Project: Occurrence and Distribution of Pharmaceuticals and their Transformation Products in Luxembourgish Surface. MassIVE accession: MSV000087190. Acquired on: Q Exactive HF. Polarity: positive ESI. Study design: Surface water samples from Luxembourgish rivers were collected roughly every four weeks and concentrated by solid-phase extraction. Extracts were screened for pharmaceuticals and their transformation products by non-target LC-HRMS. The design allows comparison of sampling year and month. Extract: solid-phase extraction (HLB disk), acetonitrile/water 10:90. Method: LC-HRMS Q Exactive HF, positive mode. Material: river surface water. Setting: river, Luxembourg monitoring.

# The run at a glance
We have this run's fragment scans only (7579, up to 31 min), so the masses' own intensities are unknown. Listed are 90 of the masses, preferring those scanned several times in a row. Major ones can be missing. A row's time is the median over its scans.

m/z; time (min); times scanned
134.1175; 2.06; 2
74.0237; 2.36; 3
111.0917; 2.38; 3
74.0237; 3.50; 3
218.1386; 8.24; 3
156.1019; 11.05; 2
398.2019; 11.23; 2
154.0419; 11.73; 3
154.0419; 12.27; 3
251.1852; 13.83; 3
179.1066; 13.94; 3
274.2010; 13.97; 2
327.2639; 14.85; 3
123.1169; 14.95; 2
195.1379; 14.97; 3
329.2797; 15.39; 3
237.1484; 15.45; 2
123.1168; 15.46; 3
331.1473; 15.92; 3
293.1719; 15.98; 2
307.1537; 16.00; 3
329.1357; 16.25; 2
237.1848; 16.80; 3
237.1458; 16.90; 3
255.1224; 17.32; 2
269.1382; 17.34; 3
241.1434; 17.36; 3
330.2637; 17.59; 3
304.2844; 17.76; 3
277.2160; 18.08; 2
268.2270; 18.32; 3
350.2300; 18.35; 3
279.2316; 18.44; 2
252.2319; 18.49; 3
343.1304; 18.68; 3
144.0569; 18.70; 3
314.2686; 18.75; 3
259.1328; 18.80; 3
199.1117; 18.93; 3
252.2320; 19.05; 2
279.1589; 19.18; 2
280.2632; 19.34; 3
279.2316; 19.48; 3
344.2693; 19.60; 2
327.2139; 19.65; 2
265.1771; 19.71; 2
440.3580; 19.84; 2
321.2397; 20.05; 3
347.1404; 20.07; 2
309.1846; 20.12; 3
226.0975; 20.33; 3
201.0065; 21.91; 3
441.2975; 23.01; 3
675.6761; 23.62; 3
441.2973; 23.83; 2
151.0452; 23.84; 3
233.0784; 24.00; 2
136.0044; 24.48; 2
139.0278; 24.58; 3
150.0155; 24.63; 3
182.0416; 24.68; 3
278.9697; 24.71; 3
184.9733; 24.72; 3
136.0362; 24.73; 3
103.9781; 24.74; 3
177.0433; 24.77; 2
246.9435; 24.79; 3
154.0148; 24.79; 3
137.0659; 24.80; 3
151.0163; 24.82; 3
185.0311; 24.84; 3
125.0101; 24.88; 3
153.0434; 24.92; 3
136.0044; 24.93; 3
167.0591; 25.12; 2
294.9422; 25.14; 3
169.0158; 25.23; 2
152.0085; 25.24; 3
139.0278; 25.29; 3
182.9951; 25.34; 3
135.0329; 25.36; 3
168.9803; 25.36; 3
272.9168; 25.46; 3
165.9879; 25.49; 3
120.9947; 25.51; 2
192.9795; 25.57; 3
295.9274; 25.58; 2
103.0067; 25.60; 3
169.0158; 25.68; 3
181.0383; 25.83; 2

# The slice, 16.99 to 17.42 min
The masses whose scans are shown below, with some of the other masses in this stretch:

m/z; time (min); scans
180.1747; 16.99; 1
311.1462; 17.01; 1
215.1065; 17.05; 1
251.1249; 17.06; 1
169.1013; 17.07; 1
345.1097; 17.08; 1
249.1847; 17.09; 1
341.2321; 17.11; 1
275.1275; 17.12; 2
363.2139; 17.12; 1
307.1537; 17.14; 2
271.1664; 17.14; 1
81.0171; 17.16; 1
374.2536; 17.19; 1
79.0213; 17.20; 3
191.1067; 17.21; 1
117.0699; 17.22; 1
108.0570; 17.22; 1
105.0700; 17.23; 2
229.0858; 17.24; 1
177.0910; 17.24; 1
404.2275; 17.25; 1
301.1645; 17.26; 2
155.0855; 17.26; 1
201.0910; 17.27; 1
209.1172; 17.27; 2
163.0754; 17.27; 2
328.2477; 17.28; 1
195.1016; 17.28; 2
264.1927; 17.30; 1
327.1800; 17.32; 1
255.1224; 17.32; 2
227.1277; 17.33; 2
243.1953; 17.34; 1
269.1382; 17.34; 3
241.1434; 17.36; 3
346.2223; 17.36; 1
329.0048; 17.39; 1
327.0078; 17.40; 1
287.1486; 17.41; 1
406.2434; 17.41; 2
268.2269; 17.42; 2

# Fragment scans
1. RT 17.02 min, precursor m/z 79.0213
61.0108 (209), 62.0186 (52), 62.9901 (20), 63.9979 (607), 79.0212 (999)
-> Best structure, with high confidence: Dimethyl sulfoxide, C[S+](C)[O-] (C2H6OS, [M+H]+).
Structure candidates for C2H6OS [M+H]+, most likely first:
  0.90 Dimethyl sulfoxide, C[S+](C)[O-]
  0.10 other

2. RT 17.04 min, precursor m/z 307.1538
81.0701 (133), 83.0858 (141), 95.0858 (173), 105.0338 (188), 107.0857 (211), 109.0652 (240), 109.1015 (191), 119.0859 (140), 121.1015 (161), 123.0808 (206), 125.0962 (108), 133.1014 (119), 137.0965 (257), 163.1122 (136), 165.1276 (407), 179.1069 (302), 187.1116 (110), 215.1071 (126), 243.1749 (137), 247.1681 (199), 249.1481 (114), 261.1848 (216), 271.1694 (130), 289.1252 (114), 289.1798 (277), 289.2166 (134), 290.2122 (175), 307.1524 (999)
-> Ion formula C17H23O5+; adduct and structure open. This scan alone may not settle the call.
Structure candidates for C17H22O5 [M+H]+, most likely first:
  0.31 Tenulin, CC1CC2OC(=O)C3(C)C2C(OC3(C)O)C2(C)C(=O)C=CC12
  0.04 CC1CCC23C4C(=O)OC2(C1)OC1OC(=O)C4C1(C)C3(C)C
  0.65 other

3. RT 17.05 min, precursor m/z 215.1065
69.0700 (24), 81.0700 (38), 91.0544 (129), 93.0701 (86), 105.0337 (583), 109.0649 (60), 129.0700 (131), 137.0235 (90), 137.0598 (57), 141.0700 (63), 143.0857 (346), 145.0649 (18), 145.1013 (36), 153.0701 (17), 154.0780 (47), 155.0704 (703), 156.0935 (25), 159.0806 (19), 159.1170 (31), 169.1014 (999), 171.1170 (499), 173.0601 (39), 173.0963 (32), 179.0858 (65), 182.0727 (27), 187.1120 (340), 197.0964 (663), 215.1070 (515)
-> Ion formula C14H15O2+; adduct and structure open.
Structure candidates for C14H14O2 [M+H]+, most likely first:
  0.07 4-methyl-2-phenyl-3-prop-2-enyl-2H-furan-5-one, C=CCC1=C(C)C(=O)OC1c1ccccc1
  0.03 3-phenyl-4,5,6,7-tetrahydro-3H-2-benzofuran-1-one, O=C1OC(c2ccccc2)C2=C1CCCC2
  0.90 other

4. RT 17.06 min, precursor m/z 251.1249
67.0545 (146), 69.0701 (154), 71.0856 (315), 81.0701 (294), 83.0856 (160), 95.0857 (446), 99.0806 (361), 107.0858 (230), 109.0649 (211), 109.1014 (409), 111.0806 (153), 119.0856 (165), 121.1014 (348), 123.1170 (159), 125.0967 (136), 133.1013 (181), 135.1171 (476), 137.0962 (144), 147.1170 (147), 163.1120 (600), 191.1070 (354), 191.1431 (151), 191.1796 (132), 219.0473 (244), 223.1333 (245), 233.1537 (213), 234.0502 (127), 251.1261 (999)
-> Ion formula probably C12H20NaO4+. This ion alone may not settle the call.

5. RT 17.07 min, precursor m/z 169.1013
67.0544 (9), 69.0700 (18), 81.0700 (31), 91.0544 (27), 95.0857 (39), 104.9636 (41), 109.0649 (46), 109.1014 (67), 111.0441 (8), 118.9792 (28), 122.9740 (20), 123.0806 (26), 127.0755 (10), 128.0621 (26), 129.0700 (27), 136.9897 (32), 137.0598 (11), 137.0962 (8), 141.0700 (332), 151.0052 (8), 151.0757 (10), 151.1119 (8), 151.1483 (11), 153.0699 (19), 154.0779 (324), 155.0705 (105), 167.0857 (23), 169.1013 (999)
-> Ion formula C13H13+; adduct and structure open.

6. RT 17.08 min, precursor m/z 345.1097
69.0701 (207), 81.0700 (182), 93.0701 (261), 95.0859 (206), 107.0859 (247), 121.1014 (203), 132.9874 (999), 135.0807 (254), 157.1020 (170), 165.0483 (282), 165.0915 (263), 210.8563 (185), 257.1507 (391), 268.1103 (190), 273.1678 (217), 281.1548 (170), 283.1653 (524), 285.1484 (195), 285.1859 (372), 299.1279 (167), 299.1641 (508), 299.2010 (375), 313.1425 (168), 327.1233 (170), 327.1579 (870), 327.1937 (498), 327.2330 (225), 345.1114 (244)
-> Fragments with one fitting formula: 135.0807 C9H11O+, 107.0859 C8H11+, 95.0859 C7H11+, 93.0701 C7H9+, 69.0701 C5H9+.

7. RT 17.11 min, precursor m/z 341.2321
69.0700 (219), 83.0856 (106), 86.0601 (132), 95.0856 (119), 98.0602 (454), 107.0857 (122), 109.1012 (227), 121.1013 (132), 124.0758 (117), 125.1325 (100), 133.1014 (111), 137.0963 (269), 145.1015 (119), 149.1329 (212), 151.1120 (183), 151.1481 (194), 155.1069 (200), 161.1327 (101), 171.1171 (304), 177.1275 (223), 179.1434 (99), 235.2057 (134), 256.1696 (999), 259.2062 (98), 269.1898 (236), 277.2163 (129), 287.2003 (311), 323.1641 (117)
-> Mass differences fit 3 H2O to 287.2003, CH2O2 + H2O to 277.2163. Fragments with one fitting formula: 149.1329 C11H17+, 137.0963 C9H13O+, 109.1012 C8H13+, 98.0602 C5H8NO+, 69.0700 C5H9+.

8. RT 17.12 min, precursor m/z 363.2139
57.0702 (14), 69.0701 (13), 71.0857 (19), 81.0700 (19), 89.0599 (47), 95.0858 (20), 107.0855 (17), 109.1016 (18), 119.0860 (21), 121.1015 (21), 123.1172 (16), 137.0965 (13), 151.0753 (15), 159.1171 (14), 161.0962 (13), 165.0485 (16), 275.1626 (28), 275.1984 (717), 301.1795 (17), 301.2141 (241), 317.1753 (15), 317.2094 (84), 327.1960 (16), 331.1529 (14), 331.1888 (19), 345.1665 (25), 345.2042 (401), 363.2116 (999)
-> Candidate ion formulas, none certain: C19H32NaO5+, score 0.56. If right, neutral C19H32O5, [M+Na]+. Mass differences fit H2O to 345.2042, CH2O2 to 317.2094. Fragments with one fitting formula: 89.0599 C4H9O2+.

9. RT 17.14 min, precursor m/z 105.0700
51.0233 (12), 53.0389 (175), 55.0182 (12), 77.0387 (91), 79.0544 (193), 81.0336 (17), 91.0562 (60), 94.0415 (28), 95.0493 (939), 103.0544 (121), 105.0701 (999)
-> Ion formula C8H9+; adduct and structure open.

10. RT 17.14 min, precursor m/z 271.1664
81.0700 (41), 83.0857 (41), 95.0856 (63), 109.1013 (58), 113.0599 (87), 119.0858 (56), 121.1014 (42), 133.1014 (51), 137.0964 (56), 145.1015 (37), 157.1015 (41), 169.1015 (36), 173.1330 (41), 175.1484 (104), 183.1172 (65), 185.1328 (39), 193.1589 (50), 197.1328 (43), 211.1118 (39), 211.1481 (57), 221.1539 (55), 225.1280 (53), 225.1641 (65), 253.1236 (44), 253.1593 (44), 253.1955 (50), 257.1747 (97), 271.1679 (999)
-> Ion C16H24NaO2+, likely [M+Na]+ of C16H24O2; structure open. This ion alone may not settle the call.

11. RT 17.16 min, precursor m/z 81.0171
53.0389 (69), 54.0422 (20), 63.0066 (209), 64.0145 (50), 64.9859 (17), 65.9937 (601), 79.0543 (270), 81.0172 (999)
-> Mass differences fit H2O to 63.0066.

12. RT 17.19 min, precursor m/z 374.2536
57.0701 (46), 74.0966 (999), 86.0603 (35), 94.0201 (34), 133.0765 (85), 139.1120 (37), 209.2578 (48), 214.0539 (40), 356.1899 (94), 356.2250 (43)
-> Candidate ion formulas, none certain: C19H36NO6+, score 0.37. Fragments with one fitting formula: 133.0765 C8H9N2+, 74.0966 C4H12N+.

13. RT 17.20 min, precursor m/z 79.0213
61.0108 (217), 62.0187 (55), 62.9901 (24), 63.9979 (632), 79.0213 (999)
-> Best structure, with high confidence: Dimethyl sulfoxide, C[S+](C)[O-] (C2H6OS, [M+H]+).
Structure candidates for C2H6OS [M+H]+, most likely first:
  0.90 Dimethyl sulfoxide, C[S+](C)[O-]
  0.10 other

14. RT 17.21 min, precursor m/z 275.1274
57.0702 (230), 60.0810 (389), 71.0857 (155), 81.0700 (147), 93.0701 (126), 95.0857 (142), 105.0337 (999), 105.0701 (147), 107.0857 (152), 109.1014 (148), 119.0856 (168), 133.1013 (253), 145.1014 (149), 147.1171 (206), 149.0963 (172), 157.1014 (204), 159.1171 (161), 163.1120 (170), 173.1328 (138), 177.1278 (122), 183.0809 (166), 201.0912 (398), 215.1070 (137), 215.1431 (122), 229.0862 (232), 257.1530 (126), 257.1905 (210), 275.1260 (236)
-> Ion formula C16H19O4+; adduct and structure open.

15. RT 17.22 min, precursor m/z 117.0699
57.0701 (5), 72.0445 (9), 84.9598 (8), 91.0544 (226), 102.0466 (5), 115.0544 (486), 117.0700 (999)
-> Ion formula C9H9+; adduct and structure open.

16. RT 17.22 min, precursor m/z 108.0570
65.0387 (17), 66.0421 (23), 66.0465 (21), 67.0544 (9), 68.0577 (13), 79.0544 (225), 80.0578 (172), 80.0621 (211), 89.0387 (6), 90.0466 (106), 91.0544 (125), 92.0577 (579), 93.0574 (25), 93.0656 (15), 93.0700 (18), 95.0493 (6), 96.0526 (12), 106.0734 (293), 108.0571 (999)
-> Mass differences fit H2O to 90.0466, CO to 80.0621. Fragments with one fitting formula: 91.0544 C7H7+, 79.0544 C6H7+.

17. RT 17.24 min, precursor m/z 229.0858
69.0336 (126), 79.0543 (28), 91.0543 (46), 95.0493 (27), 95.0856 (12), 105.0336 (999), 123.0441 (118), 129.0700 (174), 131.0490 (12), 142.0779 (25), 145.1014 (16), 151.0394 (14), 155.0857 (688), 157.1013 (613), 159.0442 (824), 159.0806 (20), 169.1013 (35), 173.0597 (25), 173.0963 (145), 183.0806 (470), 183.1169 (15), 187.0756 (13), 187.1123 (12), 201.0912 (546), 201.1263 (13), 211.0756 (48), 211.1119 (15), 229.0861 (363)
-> Ion formula C14H13O3+; adduct and structure open.

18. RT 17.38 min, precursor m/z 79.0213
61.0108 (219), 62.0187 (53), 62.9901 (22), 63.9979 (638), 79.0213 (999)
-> Best structure, with high confidence: Dimethyl sulfoxide, C[S+](C)[O-] (C2H6OS, [M+H]+).
Structure candidates for C2H6OS [M+H]+, most likely first:
  0.90 Dimethyl sulfoxide, C[S+](C)[O-]
  0.10 other

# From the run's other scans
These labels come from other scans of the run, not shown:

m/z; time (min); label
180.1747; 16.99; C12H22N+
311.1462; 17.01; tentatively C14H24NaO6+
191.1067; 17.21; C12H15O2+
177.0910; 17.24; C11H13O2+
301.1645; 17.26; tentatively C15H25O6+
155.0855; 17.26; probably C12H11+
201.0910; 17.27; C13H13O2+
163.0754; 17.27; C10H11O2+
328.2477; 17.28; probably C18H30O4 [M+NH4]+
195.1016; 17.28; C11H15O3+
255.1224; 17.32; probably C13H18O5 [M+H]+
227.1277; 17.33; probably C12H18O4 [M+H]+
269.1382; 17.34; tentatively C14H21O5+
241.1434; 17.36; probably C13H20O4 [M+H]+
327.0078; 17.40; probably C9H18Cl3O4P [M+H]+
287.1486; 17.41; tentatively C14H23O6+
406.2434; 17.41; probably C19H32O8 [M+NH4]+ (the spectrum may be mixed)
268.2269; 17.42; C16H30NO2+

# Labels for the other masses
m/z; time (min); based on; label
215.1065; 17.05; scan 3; C14H15O2+
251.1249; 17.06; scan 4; tentatively C12H20NaO4+
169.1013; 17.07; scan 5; C13H13+
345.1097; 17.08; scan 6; unlabelled
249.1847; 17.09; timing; probably [M+H]+ of the molecule that gives 271.1664 (C16H24O2)
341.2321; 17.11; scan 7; unlabelled
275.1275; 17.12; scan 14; C16H19O4+
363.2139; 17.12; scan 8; unlabelled
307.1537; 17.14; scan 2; probably C17H23O5+
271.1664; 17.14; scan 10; probably C16H24O2 [M+Na]+
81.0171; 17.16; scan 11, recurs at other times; unlabelled (perhaps background, or a peak's tail)
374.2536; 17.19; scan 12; unlabelled
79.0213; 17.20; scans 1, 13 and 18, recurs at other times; Dimethyl sulfoxide, C2H6OS [M+H]+, usually a lab contaminant (perhaps background, or a peak's tail)
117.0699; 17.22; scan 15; probably C9H9+
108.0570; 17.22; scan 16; unlabelled
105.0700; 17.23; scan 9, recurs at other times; probably C8H9+ (perhaps background, or a peak's tail)
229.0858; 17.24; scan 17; C14H13O3+
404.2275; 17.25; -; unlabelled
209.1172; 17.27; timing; probably [M+H-H2O]+ of the molecule that gives 227.1277 (C12H18O4)
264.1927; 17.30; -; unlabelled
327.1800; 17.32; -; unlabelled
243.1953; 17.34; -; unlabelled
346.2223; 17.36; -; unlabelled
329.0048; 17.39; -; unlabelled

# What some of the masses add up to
- At 17.14 min, 2 masses probably come from one molecule, C16H24O2: 271.1664 [M+Na]+ and 249.1847 [M+H]+.
- At 17.33 min, 2 masses probably come from one molecule, C12H18O4: 227.1277 [M+H]+ and 209.1172 [M+H-H2O]+.